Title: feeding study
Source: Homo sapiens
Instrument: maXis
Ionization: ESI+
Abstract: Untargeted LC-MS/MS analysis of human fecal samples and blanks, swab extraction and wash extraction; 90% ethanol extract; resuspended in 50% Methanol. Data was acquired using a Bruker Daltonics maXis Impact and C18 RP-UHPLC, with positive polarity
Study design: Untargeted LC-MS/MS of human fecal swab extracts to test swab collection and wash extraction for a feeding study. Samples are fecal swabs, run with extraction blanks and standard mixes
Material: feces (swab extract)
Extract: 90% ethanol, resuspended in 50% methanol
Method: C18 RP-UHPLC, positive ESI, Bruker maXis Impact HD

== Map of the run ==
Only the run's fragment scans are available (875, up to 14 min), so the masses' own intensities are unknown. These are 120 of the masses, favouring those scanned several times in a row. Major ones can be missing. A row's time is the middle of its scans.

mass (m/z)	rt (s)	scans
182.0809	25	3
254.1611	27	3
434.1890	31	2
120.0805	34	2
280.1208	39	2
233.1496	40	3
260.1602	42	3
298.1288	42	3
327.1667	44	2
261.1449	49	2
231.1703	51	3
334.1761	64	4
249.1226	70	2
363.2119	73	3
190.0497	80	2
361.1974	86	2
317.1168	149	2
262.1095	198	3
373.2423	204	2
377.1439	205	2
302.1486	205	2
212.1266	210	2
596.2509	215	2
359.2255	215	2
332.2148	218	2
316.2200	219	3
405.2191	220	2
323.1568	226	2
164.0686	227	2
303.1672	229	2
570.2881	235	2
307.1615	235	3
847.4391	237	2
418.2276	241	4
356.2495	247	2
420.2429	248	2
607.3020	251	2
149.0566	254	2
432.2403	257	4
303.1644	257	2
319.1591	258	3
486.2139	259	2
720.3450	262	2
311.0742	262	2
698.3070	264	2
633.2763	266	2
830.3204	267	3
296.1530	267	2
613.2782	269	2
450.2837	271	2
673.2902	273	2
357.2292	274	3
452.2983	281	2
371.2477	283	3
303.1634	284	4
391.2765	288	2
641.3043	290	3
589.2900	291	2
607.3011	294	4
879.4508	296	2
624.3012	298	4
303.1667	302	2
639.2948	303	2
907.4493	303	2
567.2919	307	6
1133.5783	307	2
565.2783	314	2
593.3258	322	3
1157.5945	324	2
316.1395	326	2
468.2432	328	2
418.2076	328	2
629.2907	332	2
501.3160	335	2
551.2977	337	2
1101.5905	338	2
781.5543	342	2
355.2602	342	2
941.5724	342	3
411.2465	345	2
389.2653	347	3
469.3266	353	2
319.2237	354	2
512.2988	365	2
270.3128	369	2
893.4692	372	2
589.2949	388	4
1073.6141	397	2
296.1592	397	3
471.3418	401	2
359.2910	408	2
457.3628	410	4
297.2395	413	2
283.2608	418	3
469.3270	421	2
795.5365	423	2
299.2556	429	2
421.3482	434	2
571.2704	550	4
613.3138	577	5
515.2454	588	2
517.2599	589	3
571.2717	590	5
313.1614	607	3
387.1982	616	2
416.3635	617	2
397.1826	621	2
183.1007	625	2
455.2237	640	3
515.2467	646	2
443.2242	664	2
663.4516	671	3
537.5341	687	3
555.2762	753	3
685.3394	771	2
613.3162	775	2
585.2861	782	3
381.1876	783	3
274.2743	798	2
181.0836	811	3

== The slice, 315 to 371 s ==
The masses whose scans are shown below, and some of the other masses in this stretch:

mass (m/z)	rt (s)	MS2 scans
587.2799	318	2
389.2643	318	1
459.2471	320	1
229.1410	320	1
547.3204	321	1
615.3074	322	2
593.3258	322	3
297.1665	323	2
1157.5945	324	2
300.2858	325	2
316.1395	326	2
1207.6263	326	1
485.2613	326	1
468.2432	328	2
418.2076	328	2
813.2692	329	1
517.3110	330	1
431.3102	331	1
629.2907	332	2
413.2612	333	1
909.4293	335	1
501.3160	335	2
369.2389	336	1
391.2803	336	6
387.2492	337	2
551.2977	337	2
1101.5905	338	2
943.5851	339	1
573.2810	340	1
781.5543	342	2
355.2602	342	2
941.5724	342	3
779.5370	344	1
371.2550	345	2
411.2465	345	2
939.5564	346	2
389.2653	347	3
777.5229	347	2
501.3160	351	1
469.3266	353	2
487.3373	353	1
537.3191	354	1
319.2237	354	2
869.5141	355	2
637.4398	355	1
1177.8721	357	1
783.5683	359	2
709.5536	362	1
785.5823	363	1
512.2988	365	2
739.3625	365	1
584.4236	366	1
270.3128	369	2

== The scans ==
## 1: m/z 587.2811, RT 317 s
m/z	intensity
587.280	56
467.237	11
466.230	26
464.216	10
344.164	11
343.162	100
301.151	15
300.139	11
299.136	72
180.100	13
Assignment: Tentative composition C33H39N4O6+.
Fragment ions:
  180.100 C10H14NO2+
  299.136 C17H19N2O3+
  587.280 precursor

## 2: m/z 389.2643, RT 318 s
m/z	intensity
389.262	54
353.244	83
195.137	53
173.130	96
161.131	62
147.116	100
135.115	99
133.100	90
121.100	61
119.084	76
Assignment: Tentative composition C24H37O4+. A better scan would help confirm this.
Fragment ions:
  119.084 C9H11+
  121.100 C9H13+
  133.100 C10H13+
  135.115 C10H15+
  147.116 C11H15+
  161.131 C12H17+
  173.130 C13H17+
  195.137 C12H19O2+
  353.244 C24H33O2+
  389.262 precursor

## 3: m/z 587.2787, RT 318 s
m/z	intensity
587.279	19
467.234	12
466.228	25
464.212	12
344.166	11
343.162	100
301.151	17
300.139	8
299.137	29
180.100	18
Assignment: Tentative composition C33H39N4O6+.
Fragment ions:
  180.100 C10H14NO2+
  299.137 C17H19N2O3+
  464.212 C26H30N3O5+
  466.228 C26H32N3O5+
  587.279 precursor

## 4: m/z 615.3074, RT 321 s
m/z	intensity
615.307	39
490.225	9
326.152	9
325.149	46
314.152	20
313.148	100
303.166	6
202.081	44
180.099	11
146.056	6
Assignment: Tentatively Urobilinogen, CCC1=C(C)C(Cc2[nH]c(Cc3[nH]c(CC4NC(=O)C(C)=C4CC)c(C)c3CCC(=O)O)c(CCC(=O)O)c2C)NC1=O (C33H44N4O6, [M+Na]+).
Candidates for C33H44N4O6 [M+Na]+, with the chance of each:
  0.56 Urobilinogen, CCC1=C(C)C(Cc2[nH]c(Cc3[nH]c(CC4NC(=O)C(C)=C4CC)c(C)c3CCC(=O)O)c(CCC(=O)O)c2C)NC1=O
  0.16 CCC1=C(C)C(Cc2[nH]c(Cc3[nH]c(CC4NC(=O)C(CC)=C4C)c(C)c3CCC(=O)O)c(CCC(=O)O)c2C)NC1=O
  0.28 none of these

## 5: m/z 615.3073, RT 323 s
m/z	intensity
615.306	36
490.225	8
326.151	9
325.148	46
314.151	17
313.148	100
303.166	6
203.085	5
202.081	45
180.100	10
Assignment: Tentatively Urobilinogen, CCC1=C(C)C(Cc2[nH]c(Cc3[nH]c(CC4NC(=O)C(C)=C4CC)c(C)c3CCC(=O)O)c(CCC(=O)O)c2C)NC1=O (C33H44N4O6, [M+Na]+).
Candidates for C33H44N4O6 [M+Na]+, with the chance of each:
  0.56 Urobilinogen, CCC1=C(C)C(Cc2[nH]c(Cc3[nH]c(CC4NC(=O)C(C)=C4CC)c(C)c3CCC(=O)O)c(CCC(=O)O)c2C)NC1=O
  0.16 CCC1=C(C)C(Cc2[nH]c(Cc3[nH]c(CC4NC(=O)C(CC)=C4C)c(C)c3CCC(=O)O)c(CCC(=O)O)c2C)NC1=O
  0.28 none of these

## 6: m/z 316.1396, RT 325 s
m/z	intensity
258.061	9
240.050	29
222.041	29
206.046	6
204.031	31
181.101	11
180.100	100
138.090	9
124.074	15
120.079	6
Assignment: Likely calcium adduct ion: CaC13H26NO5+.

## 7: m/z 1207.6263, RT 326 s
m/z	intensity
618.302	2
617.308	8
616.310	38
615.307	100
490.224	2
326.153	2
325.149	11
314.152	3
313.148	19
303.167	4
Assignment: Elutes with scan 4, and together they fit one molecule, C33H44N4O6, as [M+Na]+ there and [2M+Na]+ here. That would make the ion C66H88N8NaO12+.

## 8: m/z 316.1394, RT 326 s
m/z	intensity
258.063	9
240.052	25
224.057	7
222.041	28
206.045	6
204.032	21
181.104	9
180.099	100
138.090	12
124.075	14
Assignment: Likely calcium adduct ion: CaC13H26NO5+.

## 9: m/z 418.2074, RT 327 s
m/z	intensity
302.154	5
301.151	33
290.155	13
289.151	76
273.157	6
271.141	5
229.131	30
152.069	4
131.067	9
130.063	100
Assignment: Ion C25H28N3O3+, likely [M+H]+ of C25H27N3O3; structure open.
Fragment ions:
  130.063 C9H8N+
  229.131 C14H17N2O+
  271.141 C16H19N2O2+
  273.157 C16H21N2O2+
  289.151 C16H21N2O3+
  301.151 C17H21N2O3+

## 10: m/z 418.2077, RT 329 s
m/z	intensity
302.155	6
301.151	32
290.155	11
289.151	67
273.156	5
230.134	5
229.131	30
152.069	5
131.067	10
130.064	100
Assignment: Ion C25H28N3O3+, likely [M+H]+ of C25H27N3O3; structure open.
Fragment ions:
  130.064 C9H8N+
  152.069 C8H10NO2+
  229.131 C14H17N2O+
  273.156 C16H21N2O2+
  289.151 C16H21N2O3+
  301.151 C17H21N2O3+

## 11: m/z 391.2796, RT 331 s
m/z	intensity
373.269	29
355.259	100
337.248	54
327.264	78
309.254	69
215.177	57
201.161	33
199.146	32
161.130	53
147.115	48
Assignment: Tentative composition C24H39O4+. A better scan would help confirm this.
Candidates for C24H38O4 [M+H]+, with the chance of each:
  0.18 Apocholic acid, CC(CCC(=O)O)C1CCC2=C3CCC4CC(O)CCC4(C)C3CC(O)C21C
  0.04 CC(CCC(=O)O)C1CCC2C3CCC4CCCCC4(C)C3C(=O)C(O)C12C
  0.03 3beta-Hydroxy-11-oxo-5beta-cholan-24-oic Acid, CC(CCC(=O)O)C1CCC2C3CCC4CC(O)CCC4(C)C3C(=O)CC12C
  0.75 none of these
Fragment ions:
  147.115 C11H15+
  161.130 C12H17+
  199.146 C15H19+
  201.161 C15H21+
  215.177 C16H23+
  309.254 C23H33+
  327.264 C23H35O+
  337.248 C24H33O+
  355.259 C24H35O2+
  373.269 C24H37O3+

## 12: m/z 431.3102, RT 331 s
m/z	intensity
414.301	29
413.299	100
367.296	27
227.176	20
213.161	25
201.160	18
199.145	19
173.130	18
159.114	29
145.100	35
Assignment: [M+H-2H2O]+ of C27H46O6; probably CC(CCCC(CO)C(=O)O)C1CCC2C3C(O)CC4CC(O)CCC4(C)C3CC(O)C12C or a near isomer. Class: Steroids and steroid derivatives.
Candidates for C27H46O6 [M+H-2H2O]+, with the chance of each:
  0.31 CC(CCCC(CO)C(=O)O)C1CCC2C3C(O)CC4CC(O)CCC4(C)C3CC(O)C12C
  0.07 CC(CCC(O)C(C)C(=O)O)C1CCC2C3C(O)CC4CC(O)CCC4(C)C3CC(O)C12C
  0.04 CC(CC(O)CC(C)C1CCC2C3C(O)CC4CC(O)CCC4(C)C3CC(O)C12C)C(=O)O
  0.58 none of these
Fragment ions:
  145.100 C11H13+
  159.114 C12H15+
  173.130 C13H17+
  199.145 C15H19+
  201.160 C15H21+
  213.161 C16H21+
  227.176 C17H23+
  367.296 C26H39O+
  413.299 C27H41O3+

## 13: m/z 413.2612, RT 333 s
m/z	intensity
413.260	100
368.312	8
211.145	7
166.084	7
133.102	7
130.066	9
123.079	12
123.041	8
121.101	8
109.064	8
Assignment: Tentative composition C24H38NaO4+. Another ion of the same compound would help confirm this.
Fragment ions:
  109.064 C7H9O+
  121.101 C9H13+
  123.041 C5H8NaO2+
  133.102 C10H13+
  413.260 precursor

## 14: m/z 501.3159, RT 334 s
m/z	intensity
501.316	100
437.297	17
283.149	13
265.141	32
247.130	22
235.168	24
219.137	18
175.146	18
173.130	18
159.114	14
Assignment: Ion C30H45O6+, likely [M+H]+ of C30H44O6; structure open. A better scan would help confirm this.
Fragment ions:
  159.114 C12H15+
  173.130 C13H17+
  175.146 C13H19+
  219.137 C14H19O2+
  235.168 C15H23O2+
  247.130 C15H19O3+
  265.141 C15H21O4+
  283.149 C15H23O5+
  437.297 C29H41O3+
  501.316 precursor

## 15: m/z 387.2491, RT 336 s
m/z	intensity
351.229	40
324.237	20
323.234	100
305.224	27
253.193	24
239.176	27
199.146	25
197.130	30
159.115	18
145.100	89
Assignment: Composition C24H35O4+; not identified further. A better scan would help confirm this.
Fragment ions:
  145.100 C11H13+
  159.115 C12H15+
  197.130 C15H17+
  199.146 C15H19+
  239.176 C18H23+
  253.193 C19H25+
  305.224 C23H29+
  323.234 C23H31O+
  351.229 C24H31O2+

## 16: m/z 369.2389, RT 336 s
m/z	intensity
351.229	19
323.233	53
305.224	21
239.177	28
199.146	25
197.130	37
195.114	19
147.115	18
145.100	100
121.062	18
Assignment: Tentative composition C24H33O3+. Another ion of the same compound would help confirm this.
Fragment ions:
  121.062 C8H9O+
  145.100 C11H13+
  147.115 C11H15+
  195.114 C15H15+
  197.130 C15H17+
  199.146 C15H19+
  239.177 C18H23+
  305.224 C23H29+
  323.233 C23H31O+
  351.229 C24H31O2+

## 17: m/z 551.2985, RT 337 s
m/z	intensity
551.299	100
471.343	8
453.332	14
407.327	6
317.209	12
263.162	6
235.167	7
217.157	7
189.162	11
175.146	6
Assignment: Ion C30H47O7S+, likely [M+H]+ of C30H46O7S; structure open. A better scan would help confirm this.
Candidates for C30H46O7S [M+H]+, with the chance of each:
  0.16 CC1(C(=O)O)CCC2(C)CCC3(C)C(=CC(=O)C4C5(C)CCC(OS(=O)(=O)O)C(C)(C)C5CCC43C)C2C1 (in silico)
  0.84 none of these
Fragment ions:
  175.146 C13H19+
  189.162 C14H21+
  217.157 C15H21O+
  235.167 C15H23O2+
  263.162 C16H23O3+
  453.332 C30H45O3+
  471.343 C30H47O4+
  551.299 precursor

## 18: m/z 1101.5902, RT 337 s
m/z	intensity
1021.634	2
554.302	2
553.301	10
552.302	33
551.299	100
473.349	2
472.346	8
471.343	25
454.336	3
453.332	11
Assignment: Elutes with scan 17, and the two masses fit one molecule, C30H46O7S, as [M+H]+ there and [2M+H]+ here. The ion is then C60H93O14S2+.

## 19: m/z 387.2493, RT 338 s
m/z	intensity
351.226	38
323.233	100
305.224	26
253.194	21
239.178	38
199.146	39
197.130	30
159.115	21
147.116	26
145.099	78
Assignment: Tentative composition C24H35O4+. A better scan would help confirm this.
Fragment ions:
  145.099 C11H13+
  147.116 C11H15+
  159.115 C12H15+
  197.130 C15H17+
  199.146 C15H19+
  239.178 C18H23+
  253.194 C19H25+
  305.224 C23H29+
  323.233 C23H31O+
  351.226 C24H31O2+

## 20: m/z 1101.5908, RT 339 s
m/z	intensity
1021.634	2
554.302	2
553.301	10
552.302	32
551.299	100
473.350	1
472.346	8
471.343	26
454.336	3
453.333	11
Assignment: Elutes with scan 17, and the two masses fit one molecule, C30H46O7S, as [M+H]+ there and [2M+H]+ here. The ion is then C60H93O14S2+.

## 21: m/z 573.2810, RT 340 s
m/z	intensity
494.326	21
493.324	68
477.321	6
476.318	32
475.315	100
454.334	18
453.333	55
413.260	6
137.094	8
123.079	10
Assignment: Ion C30H46NaO7S+, likely [M+Na]+ of C30H46O7S; structure open.
Fragment ions:
  413.260 C24H38NaO4+
  453.333 C28H46NaO3+
  475.315 C30H44NaO3+
  493.324 C30H46NaO4+

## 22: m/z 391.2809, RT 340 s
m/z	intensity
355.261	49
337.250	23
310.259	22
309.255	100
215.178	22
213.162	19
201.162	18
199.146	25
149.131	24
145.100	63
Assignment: Ion C24H39O4+, likely [M+H]+ of C24H38O4; structure open. Class: Steroids and steroid derivatives. A better scan would help confirm this.
Fragment ions:
  145.100 C11H13+
  149.131 C11H17+
  199.146 C15H19+
  201.162 C15H21+
  213.162 C16H21+
  215.178 C16H23+
  309.255 C23H33+
  337.250 C24H33O+
  355.261 C24H35O2+

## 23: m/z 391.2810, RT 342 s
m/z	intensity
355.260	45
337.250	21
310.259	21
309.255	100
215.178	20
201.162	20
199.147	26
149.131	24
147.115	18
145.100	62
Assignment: Ion C24H39O4+, likely [M+H]+ of C24H38O4; structure open. A better scan would help confirm this.
Fragment ions:
  145.100 C11H13+
  147.115 C11H15+
  149.131 C11H17+
  199.147 C15H19+
  201.162 C15H21+
  215.178 C16H23+
  309.255 C23H33+
  337.250 C24H33O+
  355.260 C24H35O2+

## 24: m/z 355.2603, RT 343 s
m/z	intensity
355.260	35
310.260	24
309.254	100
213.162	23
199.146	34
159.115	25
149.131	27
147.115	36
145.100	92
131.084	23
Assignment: [M+H-2H2O]+ of C24H38O4; a weak lead is 12-Ketolithocholic acid, CC(CCC(=O)O)C1CCC2C3CCC4CC(O)CCC4(C)C3CC(=O)C12C or something close to it.
Candidates for C24H38O4 [M+H-2H2O]+, with the chance of each:
  0.35 12-Ketolithocholic acid, CC(CCC(=O)O)C1CCC2C3CCC4CC(O)CCC4(C)C3CC(=O)C12C
  0.65 none of these
Fragment ions:
  131.084 C10H11+
  145.100 C11H13+
  147.115 C11H15+
  149.131 C11H17+
  159.115 C12H15+
  199.146 C15H19+
  213.162 C16H21+
  309.254 C23H33+
  355.260 precursor

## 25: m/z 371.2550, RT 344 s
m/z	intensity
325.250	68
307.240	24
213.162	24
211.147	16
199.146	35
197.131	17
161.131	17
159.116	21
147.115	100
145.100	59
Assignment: Tentative composition C24H35O3+. A better scan would help confirm this.
Candidates for C24H38O5 [M+H-2H2O]+, with the chance of each:
  0.18 3-Dehydrocholic acid, CC(CCC(=O)O)C1CCC2C3C(O)CC4CC(=O)CCC4(C)C3CC(O)C12C
  0.82 none of these
Fragment ions:
  145.100 C11H13+
  147.115 C11H15+
  159.116 C12H15+
  161.131 C12H17+
  197.131 C15H17+
  199.146 C15H19+
  211.147 C16H19+
  213.162 C16H21+
  307.240 C23H31+
  325.250 C23H33O+

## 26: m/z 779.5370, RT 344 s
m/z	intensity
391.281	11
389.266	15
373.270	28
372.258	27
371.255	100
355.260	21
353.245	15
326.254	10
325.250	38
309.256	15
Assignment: Tentative composition C48H73O8+. The selected precursor is its M+2 isotope peak.

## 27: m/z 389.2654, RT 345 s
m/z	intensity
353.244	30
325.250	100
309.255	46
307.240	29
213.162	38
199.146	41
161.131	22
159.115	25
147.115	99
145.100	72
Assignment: Tentatively 3,12-Diketocholanic acid, CC(CCC(=O)O)C1CCC2C3CCC4CC(=O)CCC4(C)C3CC(=O)C12C (C24H36O4, [M+H]+). A better scan would help confirm this.
Candidates for C24H36O4 [M+H]+, with the chance of each:
  0.53 3,12-Diketocholanic acid, CC(CCC(=O)O)C1CCC2C3CCC4CC(=O)CCC4(C)C3CC(=O)C12C
  0.03 7,12-Dioxo-5beta-cholan-24-oic acid, CC(CCC(=O)O)C1CCC2C3C(=O)CC4CCCCC4(C)C3CC(=O)C12C
  0.44 none of these
Fragment ions:
  145.100 C11H13+
  147.115 C11H15+
  159.115 C12H15+
  161.131 C12H17+
  199.146 C15H19+
  213.162 C16H21+
  307.240 C23H31+
  309.255 C23H33+
  325.250 C23H33O+
  353.244 C24H33O2+

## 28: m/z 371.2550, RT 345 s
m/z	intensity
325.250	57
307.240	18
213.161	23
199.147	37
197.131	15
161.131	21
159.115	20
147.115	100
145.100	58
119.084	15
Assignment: Elutes with scan 27, and the two masses fit one molecule, C24H36O4, as [M+H]+ there and [M+H-H2O]+ here. That would make the ion C24H35O3+.
Fragment ions:
  119.084 C9H11+
  145.100 C11H13+
  147.115 C11H15+
  159.115 C12H15+
  161.131 C12H17+
  197.131 C15H17+
  199.147 C15H19+
  213.161 C16H21+
  307.240 C23H31+
  325.250 C23H33O+

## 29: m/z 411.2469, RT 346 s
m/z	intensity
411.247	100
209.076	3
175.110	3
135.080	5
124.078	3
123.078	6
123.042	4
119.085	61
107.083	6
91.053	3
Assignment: Appears at about the same time as scan 27, and the two masses fit one molecule, C24H36O4, as [M+H]+ there and [M+Na]+ here. The ion is then C24H36NaO4+.
Fragment ions:
  119.085 C9H11+
  135.080 C9H11O+
  175.110 C12H15O+
  209.076 C9H14NaO4+
  411.247 precursor

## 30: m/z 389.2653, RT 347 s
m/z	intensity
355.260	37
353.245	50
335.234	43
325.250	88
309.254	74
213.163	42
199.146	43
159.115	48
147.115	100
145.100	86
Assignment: Tentatively 3,12-Diketocholanic acid, CC(CCC(=O)O)C1CCC2C3CCC4CC(=O)CCC4(C)C3CC(=O)C12C (C24H36O4, [M+H]+). Class: Steroids and steroid derivatives. A better scan would help confirm this.
Candidates for C24H36O4 [M+H]+, with the chance of each:
  0.54 3,12-Diketocholanic acid, CC(CCC(=O)O)C1CCC2C3CCC4CC(=O)CCC4(C)C3CC(=O)C12C
  0.03 7,12-Dioxo-5beta-cholan-24-oic acid, CC(CCC(=O)O)C1CCC2C3C(=O)CC4CCCCC4(C)C3CC(=O)C12C
  0.43 none of these
Fragment ions:
  145.100 C11H13+
  147.115 C11H15+
  159.115 C12H15+
  199.146 C15H19+
  213.163 C16H21+
  309.254 C23H33+
  325.250 C23H33O+
  335.234 C24H31O+
  353.245 C24H33O2+

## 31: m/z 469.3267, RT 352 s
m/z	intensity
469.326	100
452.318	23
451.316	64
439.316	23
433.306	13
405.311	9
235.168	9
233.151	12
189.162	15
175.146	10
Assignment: [M+H]+ of C30H44O4; a weak lead is 3-oxoglycyrrhetinic acid, CC1(C(=O)O)CCC2(C)CCC3(C)C(=CC(=O)C4C5(C)CCC(=O)C(C)(C)C5CCC43C)C2C1 or something close to it.
Candidates for C30H44O4 [M+H]+, with the chance of each:
  0.16 3-oxoglycyrrhetinic acid, CC1(C(=O)O)CCC2(C)CCC3(C)C(=CC(=O)C4C5(C)CCC(=O)C(C)(C)C5CCC43C)C2C1
  0.84 none of these
Fragment ions:
  175.146 C13H19+
  189.162 C14H21+
  233.151 C15H21O2+
  235.168 C15H23O2+
  405.311 C29H41O+
  433.306 C30H41O2+
  439.316 C29H43O3+
  451.316 C30H43O3+
  469.326 precursor

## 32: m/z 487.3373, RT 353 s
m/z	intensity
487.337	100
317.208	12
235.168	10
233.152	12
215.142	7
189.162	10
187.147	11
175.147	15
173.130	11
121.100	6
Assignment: Ion C30H47O5+, likely [M+H]+ of C30H46O5; structure open. A better scan would help confirm this.
Fragment ions:
  121.100 C9H13+
  173.130 C13H17+
  175.147 C13H19+
  187.147 C14H19+
  189.162 C14H21+
  215.142 C15H19O+
  233.152 C15H21O2+
  235.168 C15H23O2+
  317.208 C20H29O3+
  487.337 precursor

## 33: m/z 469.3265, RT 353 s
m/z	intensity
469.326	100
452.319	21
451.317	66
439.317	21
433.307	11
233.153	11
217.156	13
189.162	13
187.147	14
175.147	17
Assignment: Appears at about the same time as scan 32, and the two masses fit one molecule, C30H46O5, as [M+H]+ there and [M+H-H2O]+ here. Going by this scan only: [M+H]+ of C30H44O4; a weak lead is 3-oxoglycyrrhetinic acid, CC1(C(=O)O)CCC2(C)CCC3(C)C(=CC(=O)C4C5(C)CCC(=O)C(C)(C)C5CCC43C)C2C1 or something close to it.
Candidates for C30H44O4 [M+H]+, with the chance of each:
  0.15 3-oxoglycyrrhetinic acid, CC1(C(=O)O)CCC2(C)CCC3(C)C(=CC(=O)C4C5(C)CCC(=O)C(C)(C)C5CCC43C)C2C1
  0.85 none of these
Fragment ions:
  175.147 C13H19+
  187.147 C14H19+
  189.162 C14H21+
  217.156 C15H21O+
  233.153 C15H21O2+
  433.307 C30H41O2+
  439.317 C29H43O3+
  451.317 C30H43O3+
  469.326 precursor

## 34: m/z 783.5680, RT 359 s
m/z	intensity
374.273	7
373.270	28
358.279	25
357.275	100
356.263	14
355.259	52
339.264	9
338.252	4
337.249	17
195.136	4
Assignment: [M+H]+ of C48H78O8; a weak lead is CC(CCC(=O)O)C1CCC2C3C(O)CC4CC(OC(=O)CCC(C)C5CCC6C7C(O)CC8CC(O)CCC8(C)C7CC(O)C56C)CCC4(C)C3CCC12C or something close to it. A better scan would help confirm this.
Candidates for C48H78O8 [M+H]+, with the chance of each:
  0.27 CC(CCC(=O)O)C1CCC2C3C(O)CC4CC(OC(=O)CCC(C)C5CCC6C7C(O)CC8CC(O)CCC8(C)C7CC(O)C56C)CCC4(C)C3CCC12C
  0.07 CC(CCC(=O)OC1CCC2(C)C(C1)CC(O)C1C2CC(O)C2(C)C(C(C)CCC(=O)O)CCC12)C1CCC2C3CCC4CC(O)CCC4(C)C3CC(O)C12C
  0.05 CC(CCC(=O)OC1CCC2(C)C(C1)CC(O)C1C2CC(O)C2(C)C(C(C)CCC(=O)O)CCC12)C1CCC2C3C(O)CC4CC(O)CCC4(C)C3CCC12C
  0.61 none of these
Fragment ions:
  337.249 C24H33O+
  339.264 C24H35O+
  355.259 C24H35O2+
  357.275 C24H37O2+
  373.270 C24H37O3+

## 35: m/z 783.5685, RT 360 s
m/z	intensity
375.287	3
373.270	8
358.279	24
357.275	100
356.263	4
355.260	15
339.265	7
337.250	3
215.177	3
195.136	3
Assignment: [M+H]+ of C48H78O8; a weak lead is CC(CCC(=O)O)C1CCC2C3C(O)CC4CC(OC(=O)CCC(C)C5CCC6C7C(O)CC8CC(O)CCC8(C)C7CC(O)C56C)CCC4(C)C3CCC12C or something close to it.
Candidates for C48H78O8 [M+H]+, with the chance of each:
  0.21 CC(CCC(=O)O)C1CCC2C3C(O)CC4CC(OC(=O)CCC(C)C5CCC6C7C(O)CC8CC(O)CCC8(C)C7CC(O)C56C)CCC4(C)C3CCC12C
  0.10 CC(CCC(=O)OC1CCC2(C)C(C1)CC(O)C1C2CC(O)C2(C)C(C(C)CCC(=O)O)CCC12)C1CCC2C3CCC4CC(O)CCC4(C)C3CC(O)C12C
  0.07 CC(CCC(=O)OC1CCC2(C)C(C1)CC(O)C1C2CC(O)C2(C)C(C(C)CCC(=O)O)CCC12)C1CCC2C3C(O)CC4CC(O)CCC4(C)C3CCC12C
  0.62 none of these
Fragment ions:
  339.265 C24H35O+
  355.260 C24H35O2+
  357.275 C24H37O2+
  373.270 C24H37O3+

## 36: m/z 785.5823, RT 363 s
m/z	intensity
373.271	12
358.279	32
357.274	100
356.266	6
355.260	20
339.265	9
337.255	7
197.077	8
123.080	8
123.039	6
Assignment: Tentative composition C48H81O8+. A better scan would help confirm this.
Fragment ions:
  337.255 C17H37O6+
  339.265 C24H35O+
  355.260 C24H35O2+
  357.274 C24H37O2+
  373.271 C24H37O3+

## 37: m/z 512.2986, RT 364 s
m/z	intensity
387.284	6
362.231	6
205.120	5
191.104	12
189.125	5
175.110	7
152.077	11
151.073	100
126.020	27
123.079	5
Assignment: Ion C27H46NO6S+, likely [M+H]+ of C27H45NO6S; structure open.
Candidates for C27H45NO6S [M+H]+, with the chance of each:
  0.17 Cc1c(O)cc2c(c1C)OC(C)(CCCC(C)CCCC(C)CCC(=O)NCCS(=O)(=O)O)CC2 (in silico)
  0.83 none of these
Fragment ions:
  126.020 C2H8NO3S+
  151.073 C9H11O2+
  175.110 C12H15O+
  189.125 C13H17O+
  191.104 C12H15O2+
  205.120 C13H17O2+
  387.284 C25H39O3+

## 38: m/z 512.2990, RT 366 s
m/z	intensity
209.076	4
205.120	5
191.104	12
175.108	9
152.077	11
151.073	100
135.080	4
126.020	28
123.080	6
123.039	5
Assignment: Ion C27H46NO6S+, likely [M+H]+ of C27H45NO6S; structure open.
Candidates for C27H45NO6S [M+H]+, with the chance of each:
  0.16 Cc1c(O)cc2c(c1C)OC(C)(CCCC(C)CCCC(C)CCC(=O)NCCS(=O)(=O)O)CC2 (in silico)
  0.84 none of these
Fragment ions:
  126.020 C2H8NO3S+
  135.080 C9H11O+
  151.073 C9H11O2+
  175.108 C12H15O+
  191.104 C12H15O2+
  205.120 C13H17O2+

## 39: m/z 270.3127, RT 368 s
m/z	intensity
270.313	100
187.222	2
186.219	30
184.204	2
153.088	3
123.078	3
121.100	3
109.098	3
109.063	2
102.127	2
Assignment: Tentative composition C18H40N+. A better scan would help confirm this.
Fragment ions:
  102.127 C6H16N+
  184.204 C12H26N+
  186.219 C12H28N+
  270.313 precursor

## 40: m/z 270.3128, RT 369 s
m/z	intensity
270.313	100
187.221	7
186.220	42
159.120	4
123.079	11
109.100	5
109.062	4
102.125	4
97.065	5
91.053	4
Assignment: Tentative composition C18H40N+. A better scan would help confirm this.
Fragment ions:
  102.125 C6H16N+
  186.220 C12H28N+
  270.313 precursor

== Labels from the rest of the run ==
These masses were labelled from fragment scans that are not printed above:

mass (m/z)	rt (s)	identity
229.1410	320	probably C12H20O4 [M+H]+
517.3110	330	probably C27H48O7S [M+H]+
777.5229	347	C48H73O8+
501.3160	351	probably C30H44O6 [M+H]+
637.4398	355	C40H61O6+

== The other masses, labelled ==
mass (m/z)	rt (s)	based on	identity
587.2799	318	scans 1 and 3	tentatively C33H39N4O6+
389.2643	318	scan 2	tentatively C24H37O4+
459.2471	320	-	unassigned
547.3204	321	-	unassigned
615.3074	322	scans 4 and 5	tentatively Urobilinogen, C33H44N4O6 [M+Na]+
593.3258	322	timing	probably [M+H]+ of the molecule that gives 615.3074 (tentatively Urobilinogen)
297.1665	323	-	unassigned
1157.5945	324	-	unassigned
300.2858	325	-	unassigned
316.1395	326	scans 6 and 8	probably a calcium adduct ion
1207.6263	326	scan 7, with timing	probably [2M+Na]+ of the molecule that gives 615.3074 (tentatively Urobilinogen)
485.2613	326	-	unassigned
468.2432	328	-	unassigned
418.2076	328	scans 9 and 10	probably C25H27N3O3 [M+H]+
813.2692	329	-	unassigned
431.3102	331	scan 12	likely CC(CCCC(CO)C(=O)O)C1CCC2C3C(O)CC4CC(O)CCC4(C)C3CC(O)C12C or an isomer, C27H46O6 [M+H-2H2O]+
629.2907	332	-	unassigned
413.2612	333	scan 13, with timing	probably [M+Na]+ of the molecule that gives 391.2803 (C24H38O4)
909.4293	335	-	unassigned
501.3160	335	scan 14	probably C30H44O6 [M+H]+
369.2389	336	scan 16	tentatively C24H33O3+
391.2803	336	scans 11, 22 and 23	probably C24H38O4 [M+H]+
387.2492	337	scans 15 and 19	probably C24H35O4+
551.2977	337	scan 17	probably C30H46O7S [M+H]+
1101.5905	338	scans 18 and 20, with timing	probably [2M+H]+ of the molecule that gives 551.2977 (C30H46O7S)
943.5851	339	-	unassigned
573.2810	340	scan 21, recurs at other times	probably C30H46O7S [M+Na]+ (perhaps background, or a peak's tail)
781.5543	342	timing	probably [2M+H]+ of the molecule that gives 355.2602 (tentatively 12-Ketolithocholic acid or an isomer)
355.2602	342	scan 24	tentatively 12-Ketolithocholic acid or an isomer, C24H38O4 [M+H-2H2O]+
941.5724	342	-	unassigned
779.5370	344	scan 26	perhaps an isotope peak of C48H73O8+
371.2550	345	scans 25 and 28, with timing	probably [M+H-H2O]+ of the molecule that gives 389.2653 (tentatively 3,12-Diketocholanic acid)
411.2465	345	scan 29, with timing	probably [M+Na]+ of the molecule that gives 389.2653 (tentatively 3,12-Diketocholanic acid)
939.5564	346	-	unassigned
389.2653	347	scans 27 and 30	tentatively 3,12-Diketocholanic acid, C24H36O4 [M+H]+
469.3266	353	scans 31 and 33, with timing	tentatively 3-oxoglycyrrhetinic acid or an isomer, C30H44O4 [M+H]+, though it may just be [M+H-H2O]+ of the molecule that gives 487.3373 (C30H46O5)
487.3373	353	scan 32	probably C30H46O5 [M+H]+
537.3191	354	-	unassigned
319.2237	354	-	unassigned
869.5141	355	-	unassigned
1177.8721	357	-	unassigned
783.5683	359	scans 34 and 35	tentatively CC(CCC(=O)O)C1CCC2C3C(O)CC4CC(OC(=O)CCC(C)C5CCC6C7C(O)CC8CC(O)CCC8(C)C7CC(O)C56C)CCC4(C)C3CCC12C or an isomer, C48H78O8 [M+H]+
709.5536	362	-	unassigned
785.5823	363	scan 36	tentatively C48H81O8+
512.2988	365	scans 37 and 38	probably C27H45NO6S [M+H]+
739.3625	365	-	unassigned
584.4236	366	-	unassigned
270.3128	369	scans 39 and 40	tentatively C18H40N+

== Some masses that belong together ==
- At 322 s, 3 masses probably come from one molecule, tentatively Urobilinogen (C33H44N4O6): 615.3074 [M+Na]+, 593.3258 [M+H]+ and 1207.6263 [2M+Na]+.
- At 336 s, 2 masses probably come from one molecule, C24H38O4: 391.2803 [M+H]+ and 413.2612 [M+Na]+.
- At 337 s, 2 masses probably come from one molecule, C30H46O7S: 551.2977 [M+H]+ and 1101.5905 [2M+H]+.
- At 342 s, 2 masses probably come from one molecule, tentatively 12-Ketolithocholic acid or an isomer (C24H38O4): 355.2602 [M+H-2H2O]+ and 781.5543 [2M+H]+.
- At 347 s, 3 masses probably come from one molecule, tentatively 3,12-Diketocholanic acid (C24H36O4): 389.2653 [M+H]+, 411.2465 [M+Na]+ and 371.2550 [M+H-H2O]+.